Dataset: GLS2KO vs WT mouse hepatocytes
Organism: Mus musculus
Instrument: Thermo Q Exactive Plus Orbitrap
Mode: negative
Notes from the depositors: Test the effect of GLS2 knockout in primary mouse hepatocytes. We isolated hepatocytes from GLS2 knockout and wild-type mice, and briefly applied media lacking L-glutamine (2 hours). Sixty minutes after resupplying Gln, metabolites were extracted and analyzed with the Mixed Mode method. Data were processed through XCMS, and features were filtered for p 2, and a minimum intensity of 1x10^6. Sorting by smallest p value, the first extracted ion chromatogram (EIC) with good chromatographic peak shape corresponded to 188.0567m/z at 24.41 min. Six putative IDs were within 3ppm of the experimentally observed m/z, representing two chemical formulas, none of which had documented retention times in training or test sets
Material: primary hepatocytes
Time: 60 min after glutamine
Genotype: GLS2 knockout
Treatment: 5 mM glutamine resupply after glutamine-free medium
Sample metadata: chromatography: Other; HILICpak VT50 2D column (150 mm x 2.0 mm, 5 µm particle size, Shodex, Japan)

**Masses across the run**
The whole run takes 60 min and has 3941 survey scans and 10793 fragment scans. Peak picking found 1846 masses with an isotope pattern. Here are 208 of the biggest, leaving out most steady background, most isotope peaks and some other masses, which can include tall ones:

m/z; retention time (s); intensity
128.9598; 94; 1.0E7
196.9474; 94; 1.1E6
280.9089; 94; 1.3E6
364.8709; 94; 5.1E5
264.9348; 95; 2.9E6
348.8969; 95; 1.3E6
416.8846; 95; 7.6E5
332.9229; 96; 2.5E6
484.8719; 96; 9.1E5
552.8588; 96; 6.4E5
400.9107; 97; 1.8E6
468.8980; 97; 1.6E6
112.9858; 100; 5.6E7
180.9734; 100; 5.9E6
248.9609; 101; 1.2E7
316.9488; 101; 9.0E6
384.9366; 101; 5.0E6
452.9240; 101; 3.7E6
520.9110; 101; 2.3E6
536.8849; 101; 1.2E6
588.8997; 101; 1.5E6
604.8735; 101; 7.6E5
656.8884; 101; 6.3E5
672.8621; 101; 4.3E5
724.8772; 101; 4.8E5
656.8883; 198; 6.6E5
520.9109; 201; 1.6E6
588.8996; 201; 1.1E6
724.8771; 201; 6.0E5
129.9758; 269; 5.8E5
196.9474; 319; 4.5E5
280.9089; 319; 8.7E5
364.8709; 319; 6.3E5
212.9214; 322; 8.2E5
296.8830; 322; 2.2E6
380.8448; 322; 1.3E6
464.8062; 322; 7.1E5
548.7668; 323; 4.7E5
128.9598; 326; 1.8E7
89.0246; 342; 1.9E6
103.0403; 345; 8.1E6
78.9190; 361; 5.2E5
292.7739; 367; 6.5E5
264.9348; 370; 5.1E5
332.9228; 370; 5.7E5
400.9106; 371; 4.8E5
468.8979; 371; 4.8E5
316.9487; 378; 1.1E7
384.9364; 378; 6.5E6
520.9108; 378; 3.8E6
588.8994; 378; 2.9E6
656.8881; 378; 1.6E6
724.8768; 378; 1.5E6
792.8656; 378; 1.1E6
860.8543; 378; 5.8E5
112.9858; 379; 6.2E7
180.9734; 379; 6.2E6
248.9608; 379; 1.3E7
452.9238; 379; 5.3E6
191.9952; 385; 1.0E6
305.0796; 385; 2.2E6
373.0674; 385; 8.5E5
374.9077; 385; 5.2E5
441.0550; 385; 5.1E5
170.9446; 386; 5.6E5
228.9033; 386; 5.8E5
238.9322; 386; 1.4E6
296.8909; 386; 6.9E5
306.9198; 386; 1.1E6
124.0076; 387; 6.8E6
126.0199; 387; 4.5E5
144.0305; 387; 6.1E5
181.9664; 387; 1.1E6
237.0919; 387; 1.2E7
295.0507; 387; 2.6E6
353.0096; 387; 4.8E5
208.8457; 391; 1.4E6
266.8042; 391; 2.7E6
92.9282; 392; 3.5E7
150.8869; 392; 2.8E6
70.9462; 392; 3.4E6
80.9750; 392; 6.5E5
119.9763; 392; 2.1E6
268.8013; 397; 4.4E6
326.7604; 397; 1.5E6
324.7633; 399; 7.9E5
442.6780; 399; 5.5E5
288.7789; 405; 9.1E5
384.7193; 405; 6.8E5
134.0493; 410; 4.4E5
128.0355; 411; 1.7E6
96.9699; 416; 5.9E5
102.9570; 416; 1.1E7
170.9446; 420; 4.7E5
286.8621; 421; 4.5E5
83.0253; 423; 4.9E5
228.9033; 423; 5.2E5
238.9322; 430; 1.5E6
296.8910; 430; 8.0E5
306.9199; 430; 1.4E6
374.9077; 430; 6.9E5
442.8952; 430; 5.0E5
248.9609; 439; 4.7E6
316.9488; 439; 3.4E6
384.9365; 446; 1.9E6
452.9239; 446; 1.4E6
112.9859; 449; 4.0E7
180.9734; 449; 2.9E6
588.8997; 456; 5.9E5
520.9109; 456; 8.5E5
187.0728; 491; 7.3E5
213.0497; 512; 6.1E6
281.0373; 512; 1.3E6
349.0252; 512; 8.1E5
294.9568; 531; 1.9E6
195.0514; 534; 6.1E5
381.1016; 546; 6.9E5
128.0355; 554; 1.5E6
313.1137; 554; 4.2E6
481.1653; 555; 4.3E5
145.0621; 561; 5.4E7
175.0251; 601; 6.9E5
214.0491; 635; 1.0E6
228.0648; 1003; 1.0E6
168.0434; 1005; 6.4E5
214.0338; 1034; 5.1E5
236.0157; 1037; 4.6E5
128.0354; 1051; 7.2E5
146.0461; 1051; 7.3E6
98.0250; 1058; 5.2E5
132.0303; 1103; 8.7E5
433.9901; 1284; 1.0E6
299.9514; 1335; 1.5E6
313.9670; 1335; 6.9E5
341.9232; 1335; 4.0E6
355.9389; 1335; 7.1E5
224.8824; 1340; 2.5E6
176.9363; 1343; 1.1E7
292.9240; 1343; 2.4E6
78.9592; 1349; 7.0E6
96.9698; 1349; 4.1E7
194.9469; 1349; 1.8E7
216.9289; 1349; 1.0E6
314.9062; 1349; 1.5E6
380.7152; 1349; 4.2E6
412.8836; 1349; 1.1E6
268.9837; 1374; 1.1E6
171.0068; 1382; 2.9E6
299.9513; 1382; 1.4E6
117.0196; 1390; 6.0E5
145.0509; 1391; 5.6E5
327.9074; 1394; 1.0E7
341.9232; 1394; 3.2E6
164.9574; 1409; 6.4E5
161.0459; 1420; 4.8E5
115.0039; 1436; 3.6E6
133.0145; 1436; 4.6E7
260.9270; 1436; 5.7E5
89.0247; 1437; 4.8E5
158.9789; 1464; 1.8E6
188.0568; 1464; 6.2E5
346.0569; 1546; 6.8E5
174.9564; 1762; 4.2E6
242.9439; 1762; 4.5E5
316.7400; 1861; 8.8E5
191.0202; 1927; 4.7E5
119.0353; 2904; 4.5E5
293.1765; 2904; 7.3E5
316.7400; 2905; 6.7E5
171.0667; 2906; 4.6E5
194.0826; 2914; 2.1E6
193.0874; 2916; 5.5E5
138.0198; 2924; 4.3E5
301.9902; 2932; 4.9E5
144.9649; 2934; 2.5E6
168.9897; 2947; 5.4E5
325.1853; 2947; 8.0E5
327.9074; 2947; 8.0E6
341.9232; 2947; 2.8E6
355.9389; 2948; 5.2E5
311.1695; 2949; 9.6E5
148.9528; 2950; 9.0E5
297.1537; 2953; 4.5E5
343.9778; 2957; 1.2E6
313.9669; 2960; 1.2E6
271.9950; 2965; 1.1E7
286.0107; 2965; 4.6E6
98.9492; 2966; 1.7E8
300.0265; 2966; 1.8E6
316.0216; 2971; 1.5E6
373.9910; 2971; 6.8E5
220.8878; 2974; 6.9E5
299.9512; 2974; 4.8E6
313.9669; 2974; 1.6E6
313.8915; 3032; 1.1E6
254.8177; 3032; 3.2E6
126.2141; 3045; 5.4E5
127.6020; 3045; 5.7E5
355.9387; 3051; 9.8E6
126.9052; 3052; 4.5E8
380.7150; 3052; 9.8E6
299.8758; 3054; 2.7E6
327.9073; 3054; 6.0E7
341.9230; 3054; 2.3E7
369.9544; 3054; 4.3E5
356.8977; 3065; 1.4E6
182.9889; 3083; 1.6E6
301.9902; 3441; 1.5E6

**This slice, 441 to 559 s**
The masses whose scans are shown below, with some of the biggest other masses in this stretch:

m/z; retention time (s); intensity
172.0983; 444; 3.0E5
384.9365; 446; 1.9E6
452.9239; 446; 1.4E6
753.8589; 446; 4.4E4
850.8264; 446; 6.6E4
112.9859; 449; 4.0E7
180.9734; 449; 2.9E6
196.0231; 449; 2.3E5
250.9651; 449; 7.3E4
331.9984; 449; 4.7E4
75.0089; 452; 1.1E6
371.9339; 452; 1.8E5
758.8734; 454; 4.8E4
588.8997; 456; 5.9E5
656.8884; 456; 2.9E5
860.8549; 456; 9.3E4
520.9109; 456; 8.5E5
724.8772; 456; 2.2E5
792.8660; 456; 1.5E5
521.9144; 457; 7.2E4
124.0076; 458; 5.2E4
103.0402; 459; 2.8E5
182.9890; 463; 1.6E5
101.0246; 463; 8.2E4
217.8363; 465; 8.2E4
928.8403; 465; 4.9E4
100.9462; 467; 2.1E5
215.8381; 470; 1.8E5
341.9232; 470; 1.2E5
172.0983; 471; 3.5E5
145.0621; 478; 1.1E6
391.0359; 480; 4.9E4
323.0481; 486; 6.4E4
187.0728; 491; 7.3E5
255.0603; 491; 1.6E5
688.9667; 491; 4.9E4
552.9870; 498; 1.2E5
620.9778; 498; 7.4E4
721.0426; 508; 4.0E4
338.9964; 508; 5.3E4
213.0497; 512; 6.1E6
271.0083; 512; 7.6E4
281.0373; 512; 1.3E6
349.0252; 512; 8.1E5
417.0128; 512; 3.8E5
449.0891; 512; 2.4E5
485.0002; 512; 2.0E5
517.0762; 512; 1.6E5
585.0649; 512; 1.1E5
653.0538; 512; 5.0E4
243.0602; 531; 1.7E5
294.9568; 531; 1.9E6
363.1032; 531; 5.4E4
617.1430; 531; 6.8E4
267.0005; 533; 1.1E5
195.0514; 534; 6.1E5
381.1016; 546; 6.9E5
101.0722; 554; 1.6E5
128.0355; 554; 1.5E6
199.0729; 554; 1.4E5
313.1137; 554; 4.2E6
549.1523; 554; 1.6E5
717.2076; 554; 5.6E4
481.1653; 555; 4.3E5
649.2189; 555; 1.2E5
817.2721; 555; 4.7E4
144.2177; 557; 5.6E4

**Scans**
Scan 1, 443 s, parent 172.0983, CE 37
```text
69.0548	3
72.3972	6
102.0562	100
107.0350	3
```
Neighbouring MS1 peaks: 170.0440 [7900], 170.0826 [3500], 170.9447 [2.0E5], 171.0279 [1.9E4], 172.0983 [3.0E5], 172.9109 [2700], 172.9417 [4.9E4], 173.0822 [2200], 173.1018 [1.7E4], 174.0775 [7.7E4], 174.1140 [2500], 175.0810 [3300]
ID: Likely formula C8H15NO3 ([M-H]-, ion C8H14NO3-).
Peak formulas, by exact mass: 102.0562 C4H8NO2- (loss of C4H6O)

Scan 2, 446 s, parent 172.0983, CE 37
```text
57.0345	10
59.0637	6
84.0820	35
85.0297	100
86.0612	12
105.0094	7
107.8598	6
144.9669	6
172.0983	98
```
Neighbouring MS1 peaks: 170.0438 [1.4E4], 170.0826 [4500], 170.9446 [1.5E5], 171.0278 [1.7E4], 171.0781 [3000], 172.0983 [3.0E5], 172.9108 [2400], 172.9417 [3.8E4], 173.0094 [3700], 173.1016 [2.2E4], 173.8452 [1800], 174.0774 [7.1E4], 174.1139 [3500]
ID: Likely formula C8H15NO3 ([M-H]-, ion C8H14NO3-).
Peak formulas, by exact mass: 57.0345 C3H5O-; 84.0820 C5H10N- (loss of C3H4O3); 85.0297 C4H5O2- (loss of C4H9NO); 86.0612 C4H8NO- (loss of C4H6O2); 172.0983 C8H14NO3- precursor
Chance of each structure for C8H15NO3 [M-H]-: 0.33 CC(C)(C(=O)O)N1CCOCC1; 0.67 none of these

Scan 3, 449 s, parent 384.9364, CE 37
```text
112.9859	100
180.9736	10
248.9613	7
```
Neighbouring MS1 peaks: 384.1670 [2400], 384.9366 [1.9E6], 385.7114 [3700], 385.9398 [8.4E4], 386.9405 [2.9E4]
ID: Likely salt cluster ion: C6O6F9Na2-.

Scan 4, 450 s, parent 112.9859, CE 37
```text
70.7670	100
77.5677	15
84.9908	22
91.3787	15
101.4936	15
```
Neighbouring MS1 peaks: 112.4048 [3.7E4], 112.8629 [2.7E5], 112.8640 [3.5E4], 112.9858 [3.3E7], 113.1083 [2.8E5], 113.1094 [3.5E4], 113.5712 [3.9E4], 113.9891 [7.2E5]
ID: Ion formula C2F3O2-; adduct and structure open. A better scan would help confirm this. Some main peaks are unassigned, so the spectrum may be mixed.

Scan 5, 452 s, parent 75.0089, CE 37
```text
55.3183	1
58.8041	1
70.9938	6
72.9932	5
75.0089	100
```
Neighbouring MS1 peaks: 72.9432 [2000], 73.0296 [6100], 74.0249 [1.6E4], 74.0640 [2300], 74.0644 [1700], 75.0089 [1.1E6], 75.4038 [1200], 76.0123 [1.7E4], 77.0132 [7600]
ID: Ion formula C2H3O3-; adduct and structure open. A better scan would help confirm this.

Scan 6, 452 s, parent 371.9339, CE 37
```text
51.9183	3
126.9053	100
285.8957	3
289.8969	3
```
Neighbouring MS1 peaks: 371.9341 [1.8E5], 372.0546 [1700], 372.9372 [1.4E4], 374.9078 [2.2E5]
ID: Likely inorganic or metal-containing ion.

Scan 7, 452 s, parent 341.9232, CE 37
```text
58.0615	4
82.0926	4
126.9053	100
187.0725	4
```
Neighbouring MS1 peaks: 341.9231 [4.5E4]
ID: Likely inorganic or metal-containing ion.

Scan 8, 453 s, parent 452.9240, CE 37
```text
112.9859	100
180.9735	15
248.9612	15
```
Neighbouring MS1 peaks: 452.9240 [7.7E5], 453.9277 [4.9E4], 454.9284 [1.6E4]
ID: Likely inorganic or metal-containing ion.

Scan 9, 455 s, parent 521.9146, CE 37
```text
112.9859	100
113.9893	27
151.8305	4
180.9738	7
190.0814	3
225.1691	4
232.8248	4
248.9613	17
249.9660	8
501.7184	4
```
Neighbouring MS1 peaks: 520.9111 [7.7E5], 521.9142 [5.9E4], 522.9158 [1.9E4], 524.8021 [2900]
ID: Likely inorganic or metal-containing ion.

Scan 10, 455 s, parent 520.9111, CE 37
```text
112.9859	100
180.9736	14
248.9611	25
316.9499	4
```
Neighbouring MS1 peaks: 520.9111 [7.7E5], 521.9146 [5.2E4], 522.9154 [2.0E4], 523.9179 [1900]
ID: Likely inorganic or metal-containing ion.

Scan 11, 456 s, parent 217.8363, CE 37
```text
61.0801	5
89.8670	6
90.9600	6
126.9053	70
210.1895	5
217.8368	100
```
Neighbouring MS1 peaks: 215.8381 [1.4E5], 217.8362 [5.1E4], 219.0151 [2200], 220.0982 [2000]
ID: Likely inorganic or metal-containing ion.

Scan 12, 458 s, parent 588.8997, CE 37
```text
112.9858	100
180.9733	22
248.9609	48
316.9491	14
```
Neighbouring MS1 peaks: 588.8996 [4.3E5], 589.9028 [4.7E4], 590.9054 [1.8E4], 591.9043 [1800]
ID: Likely inorganic or metal-containing ion.

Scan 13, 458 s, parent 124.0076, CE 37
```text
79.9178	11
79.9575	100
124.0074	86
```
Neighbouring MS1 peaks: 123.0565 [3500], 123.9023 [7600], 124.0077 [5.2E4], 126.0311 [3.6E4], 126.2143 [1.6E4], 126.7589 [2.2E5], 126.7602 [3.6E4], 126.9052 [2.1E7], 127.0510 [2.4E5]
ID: [M-H]- of C2H7NO3S; best candidate, uncertain: Taurine, NCCS(=O)(=O)O. A better scan would help confirm this.
Chance of each structure for C2H7NO3S [M-H]-: 0.54 Taurine, NCCS(=O)(=O)O; 0.04 dimethylsulfamic acid, CN(C)S(=O)(=O)O; 0.03 ethylsulfamic acid, CCNS(=O)(=O)O; 0.39 none of these

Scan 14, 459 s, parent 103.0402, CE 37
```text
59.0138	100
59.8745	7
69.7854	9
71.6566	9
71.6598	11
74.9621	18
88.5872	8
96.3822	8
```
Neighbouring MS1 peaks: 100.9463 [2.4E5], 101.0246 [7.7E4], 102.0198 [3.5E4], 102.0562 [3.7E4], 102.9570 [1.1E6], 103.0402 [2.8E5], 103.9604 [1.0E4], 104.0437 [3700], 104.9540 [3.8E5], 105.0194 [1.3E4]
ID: Ion formula C4H7O3-; adduct and structure open. The spectrum may be mixed.
Peak formulas, by exact mass: 59.0138 C2H3O2- (loss of C2H4O)

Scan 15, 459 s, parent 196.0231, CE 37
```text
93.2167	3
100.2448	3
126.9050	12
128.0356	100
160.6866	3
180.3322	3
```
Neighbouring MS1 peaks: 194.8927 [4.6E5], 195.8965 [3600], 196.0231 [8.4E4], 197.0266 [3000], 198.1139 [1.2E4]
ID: Ion formula probably C6H7NNaO5-. Another ion of the same compound would help confirm this.
Peak formulas, by exact mass: 128.0356 C5H6NO3- (loss of CHNaO2)

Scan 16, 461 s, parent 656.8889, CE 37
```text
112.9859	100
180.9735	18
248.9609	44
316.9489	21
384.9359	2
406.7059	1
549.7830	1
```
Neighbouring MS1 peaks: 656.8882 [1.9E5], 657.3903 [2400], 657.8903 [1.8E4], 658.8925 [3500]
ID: Likely inorganic or metal-containing ion.

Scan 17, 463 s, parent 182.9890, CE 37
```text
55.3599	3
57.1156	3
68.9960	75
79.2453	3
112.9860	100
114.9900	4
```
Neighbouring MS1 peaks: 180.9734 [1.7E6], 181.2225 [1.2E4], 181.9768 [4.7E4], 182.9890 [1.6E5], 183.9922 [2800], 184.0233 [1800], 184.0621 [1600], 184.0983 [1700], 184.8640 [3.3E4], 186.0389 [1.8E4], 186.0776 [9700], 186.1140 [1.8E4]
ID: Ion formula C3HF6O2-; adduct and structure open. Class: Organooxygen compounds.
Peak formulas, by exact mass: 68.9960 CF3-; 112.9860 C2F3O2- (loss of CHF3)

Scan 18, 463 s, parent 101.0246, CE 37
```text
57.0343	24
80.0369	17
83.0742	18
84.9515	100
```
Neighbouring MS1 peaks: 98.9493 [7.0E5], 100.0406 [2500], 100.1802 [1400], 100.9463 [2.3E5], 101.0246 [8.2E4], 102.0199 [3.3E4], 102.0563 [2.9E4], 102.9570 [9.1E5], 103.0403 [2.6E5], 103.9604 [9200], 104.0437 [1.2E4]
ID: Likely formula C4H6O3 ([M-H]-, ion C4H5O3-). The spectrum may be mixed.

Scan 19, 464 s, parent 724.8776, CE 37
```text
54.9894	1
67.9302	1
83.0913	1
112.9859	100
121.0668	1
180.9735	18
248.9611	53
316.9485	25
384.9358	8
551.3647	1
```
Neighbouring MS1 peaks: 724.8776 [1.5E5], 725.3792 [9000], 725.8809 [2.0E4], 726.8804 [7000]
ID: Likely salt cluster ion: C11H7O18F6Na8-.

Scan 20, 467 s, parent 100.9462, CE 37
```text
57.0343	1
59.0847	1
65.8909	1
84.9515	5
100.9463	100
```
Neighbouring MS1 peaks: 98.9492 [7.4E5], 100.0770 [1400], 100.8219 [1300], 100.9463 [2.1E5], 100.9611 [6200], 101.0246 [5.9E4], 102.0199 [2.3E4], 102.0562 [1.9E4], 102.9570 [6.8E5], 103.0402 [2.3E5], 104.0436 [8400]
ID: Likely inorganic or metal-containing ion.

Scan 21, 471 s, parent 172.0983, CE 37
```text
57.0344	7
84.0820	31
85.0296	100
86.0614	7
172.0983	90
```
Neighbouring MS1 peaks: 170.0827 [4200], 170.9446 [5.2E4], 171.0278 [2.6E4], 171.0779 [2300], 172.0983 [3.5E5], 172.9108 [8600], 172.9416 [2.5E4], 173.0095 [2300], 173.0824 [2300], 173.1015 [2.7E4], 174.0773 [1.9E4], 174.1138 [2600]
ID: Likely formula C8H15NO3 ([M-H]-, ion C8H14NO3-).
Peak formulas, by exact mass: 57.0344 C3H5O-; 84.0820 C5H10N- (loss of C3H4O3); 85.0296 C4H5O2- (loss of C4H9NO); 86.0614 C4H8NO- (loss of C4H6O2); 172.0983 C8H14NO3- precursor
Chance of each structure for C8H15NO3 [M-H]-: 0.33 CC(C)(C(=O)O)N1CCOCC1; 0.67 none of these

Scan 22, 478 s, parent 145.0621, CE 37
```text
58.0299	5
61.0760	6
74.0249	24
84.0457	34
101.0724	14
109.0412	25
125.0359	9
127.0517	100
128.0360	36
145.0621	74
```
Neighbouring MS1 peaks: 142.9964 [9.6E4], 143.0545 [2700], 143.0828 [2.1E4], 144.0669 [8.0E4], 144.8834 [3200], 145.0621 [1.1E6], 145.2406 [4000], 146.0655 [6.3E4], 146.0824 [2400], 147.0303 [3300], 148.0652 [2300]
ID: C5H10N2O3, seen as [M-H]-. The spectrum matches Glutamine, N=C(O)CCC(N)C(=O)O (MSI level 2). Ambiguous: Ala-gly (CC(N)C(=O)NCC(=O)O) fits too. (Organic acids and derivatives / Carboxylic acids and derivatives).
Peak formulas, by exact mass: 74.0249 C2H4NO2- (loss of C3H5NO); 84.0457 C4H6NO- (loss of CH3NO2); 101.0724 C4H9N2O- (loss of CO2); 109.0412 C5H5N2O- (loss of 2 H2O); 127.0517 C5H7N2O2- (loss of H2O); 128.0360 C5H6NO3- (loss of NH3); 145.0621 C5H9N2O3- precursor

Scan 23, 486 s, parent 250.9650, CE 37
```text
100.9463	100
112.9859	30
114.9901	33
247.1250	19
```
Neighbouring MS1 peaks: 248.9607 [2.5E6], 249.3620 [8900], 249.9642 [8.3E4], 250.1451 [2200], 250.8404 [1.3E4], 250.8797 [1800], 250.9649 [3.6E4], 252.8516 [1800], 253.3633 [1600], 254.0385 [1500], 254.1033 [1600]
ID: Likely inorganic or metal-containing ion.

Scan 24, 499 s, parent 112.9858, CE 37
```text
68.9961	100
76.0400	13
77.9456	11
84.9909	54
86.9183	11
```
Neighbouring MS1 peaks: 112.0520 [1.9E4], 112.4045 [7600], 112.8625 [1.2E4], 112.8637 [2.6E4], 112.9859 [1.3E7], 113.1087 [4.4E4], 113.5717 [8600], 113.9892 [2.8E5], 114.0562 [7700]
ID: Likely formula C2HF3O2 ([M-H]-, ion C2F3O2-). Class: Carboxylic acids and derivatives.
Peak formulas, by exact mass: 68.9961 CF3- (loss of CO2); 84.9909 CF3O- (loss of CO)
Chance of each structure for C2HF3O2 [M-H]-: 0.43 Trifluoroacetic acid, O=C(O)C(F)(F)F; 0.18 2,2-difluoro-2-hydroxyacetyl fluoride, O=C(F)C(O)(F)F; 0.03 fluoro 2,2-difluoroacetate, O=C(OF)C(F)F; 0.36 none of these

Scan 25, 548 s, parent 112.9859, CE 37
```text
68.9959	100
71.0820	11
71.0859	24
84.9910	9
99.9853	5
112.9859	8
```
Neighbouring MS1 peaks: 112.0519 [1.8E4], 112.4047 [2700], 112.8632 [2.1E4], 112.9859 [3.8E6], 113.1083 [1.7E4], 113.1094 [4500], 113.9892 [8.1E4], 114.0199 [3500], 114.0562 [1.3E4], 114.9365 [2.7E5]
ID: Likely formula C2HF3O2 ([M-H]-, ion C2F3O2-). Class: Carboxylic acids and derivatives.
Peak formulas, by exact mass: 68.9959 CF3- (loss of CO2); 84.9910 CF3O- (loss of CO); 112.9859 C2F3O2- precursor
Chance of each structure for C2HF3O2 [M-H]-: 0.43 Trifluoroacetic acid, O=C(O)C(F)(F)F; 0.19 2,2-difluoro-2-hydroxyacetyl fluoride, O=C(F)C(O)(F)F; 0.38 none of these

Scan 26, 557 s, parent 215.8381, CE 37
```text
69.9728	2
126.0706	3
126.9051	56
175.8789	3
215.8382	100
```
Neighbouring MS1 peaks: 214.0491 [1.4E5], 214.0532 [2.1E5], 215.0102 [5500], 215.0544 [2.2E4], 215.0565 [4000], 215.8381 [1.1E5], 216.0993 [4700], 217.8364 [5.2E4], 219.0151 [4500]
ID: Likely inorganic or metal-containing ion.

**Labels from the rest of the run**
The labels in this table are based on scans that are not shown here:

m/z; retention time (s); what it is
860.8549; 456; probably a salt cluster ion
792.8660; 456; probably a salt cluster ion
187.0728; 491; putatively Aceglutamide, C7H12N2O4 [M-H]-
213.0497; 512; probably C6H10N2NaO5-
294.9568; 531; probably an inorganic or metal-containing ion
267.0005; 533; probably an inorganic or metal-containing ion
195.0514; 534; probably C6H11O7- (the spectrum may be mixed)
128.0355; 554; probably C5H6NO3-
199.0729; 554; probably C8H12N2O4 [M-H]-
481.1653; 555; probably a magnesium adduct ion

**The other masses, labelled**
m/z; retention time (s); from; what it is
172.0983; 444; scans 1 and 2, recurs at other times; probably C8H15NO3 [M-H]- (perhaps background, or a peak's tail)
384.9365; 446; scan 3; probably a salt cluster ion
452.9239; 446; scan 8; probably an inorganic or metal-containing ion
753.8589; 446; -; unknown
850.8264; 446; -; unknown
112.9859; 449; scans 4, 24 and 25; probably C2HF3O2 [M-H]-
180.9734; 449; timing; probably [M-H+HCOONa]- of the molecule that gives 112.9859 (C2HF3O2)
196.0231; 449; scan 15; tentatively C6H7NNaO5-
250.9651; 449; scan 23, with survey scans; probably an isotope peak of 248.9609
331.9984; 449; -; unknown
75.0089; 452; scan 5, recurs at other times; probably C2H3O3- (perhaps background, or a peak's tail)
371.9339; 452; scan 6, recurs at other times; probably an inorganic or metal-containing ion (perhaps background, or a peak's tail)
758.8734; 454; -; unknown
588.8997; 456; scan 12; probably an inorganic or metal-containing ion
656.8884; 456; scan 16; probably an inorganic or metal-containing ion
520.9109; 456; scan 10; probably an inorganic or metal-containing ion
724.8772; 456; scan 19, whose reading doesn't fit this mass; unknown
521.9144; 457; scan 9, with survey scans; probably an isotope peak of 520.9109
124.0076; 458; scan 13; tentatively Taurine, C2H7NO3S [M-H]-
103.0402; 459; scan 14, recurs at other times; C4H7O3- (the spectrum may be mixed) (perhaps background, or a peak's tail)
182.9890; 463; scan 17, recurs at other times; C3HF6O2- (perhaps background, or a peak's tail)
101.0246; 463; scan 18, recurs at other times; probably C4H6O3 [M-H]- (the spectrum may be mixed) (perhaps background, or a peak's tail)
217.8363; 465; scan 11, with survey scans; probably an isotope peak of 215.8381
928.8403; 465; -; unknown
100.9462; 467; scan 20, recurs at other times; probably an inorganic or metal-containing ion (perhaps background, or a peak's tail)
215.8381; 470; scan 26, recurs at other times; probably an inorganic or metal-containing ion (perhaps background, or a peak's tail)
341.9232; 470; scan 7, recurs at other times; probably an inorganic or metal-containing ion (perhaps background, or a peak's tail)
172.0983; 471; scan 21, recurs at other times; probably C8H15NO3 [M-H]- (perhaps background, or a peak's tail)
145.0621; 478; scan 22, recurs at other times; putatively Glutamine or an isomer, C5H10N2O3 [M-H]- (perhaps background, or a peak's tail)
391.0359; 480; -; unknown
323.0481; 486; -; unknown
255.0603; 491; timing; probably [M-H+HCOONa]- of the molecule that gives 187.0728 (putatively Aceglutamide)
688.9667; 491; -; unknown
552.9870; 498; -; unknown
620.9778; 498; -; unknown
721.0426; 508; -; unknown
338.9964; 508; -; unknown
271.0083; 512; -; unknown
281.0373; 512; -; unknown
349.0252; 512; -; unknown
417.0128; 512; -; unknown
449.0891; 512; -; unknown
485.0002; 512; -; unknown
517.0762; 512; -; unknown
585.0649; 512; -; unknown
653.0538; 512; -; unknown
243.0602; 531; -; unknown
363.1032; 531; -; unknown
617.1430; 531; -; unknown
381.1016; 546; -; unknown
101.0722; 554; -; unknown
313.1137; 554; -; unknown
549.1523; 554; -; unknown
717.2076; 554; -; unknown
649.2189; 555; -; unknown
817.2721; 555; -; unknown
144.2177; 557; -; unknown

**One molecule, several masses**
- At 449 s, 2 masses probably come from one molecule, C2HF3O2: 112.9859 [M-H]- and 180.9734 [M-H+HCOONa]-.
- At 491 s, 2 masses probably come from one molecule, putatively Aceglutamide (C7H12N2O4): 187.0728 [M-H]- and 255.0603 [M-H+HCOONa]-.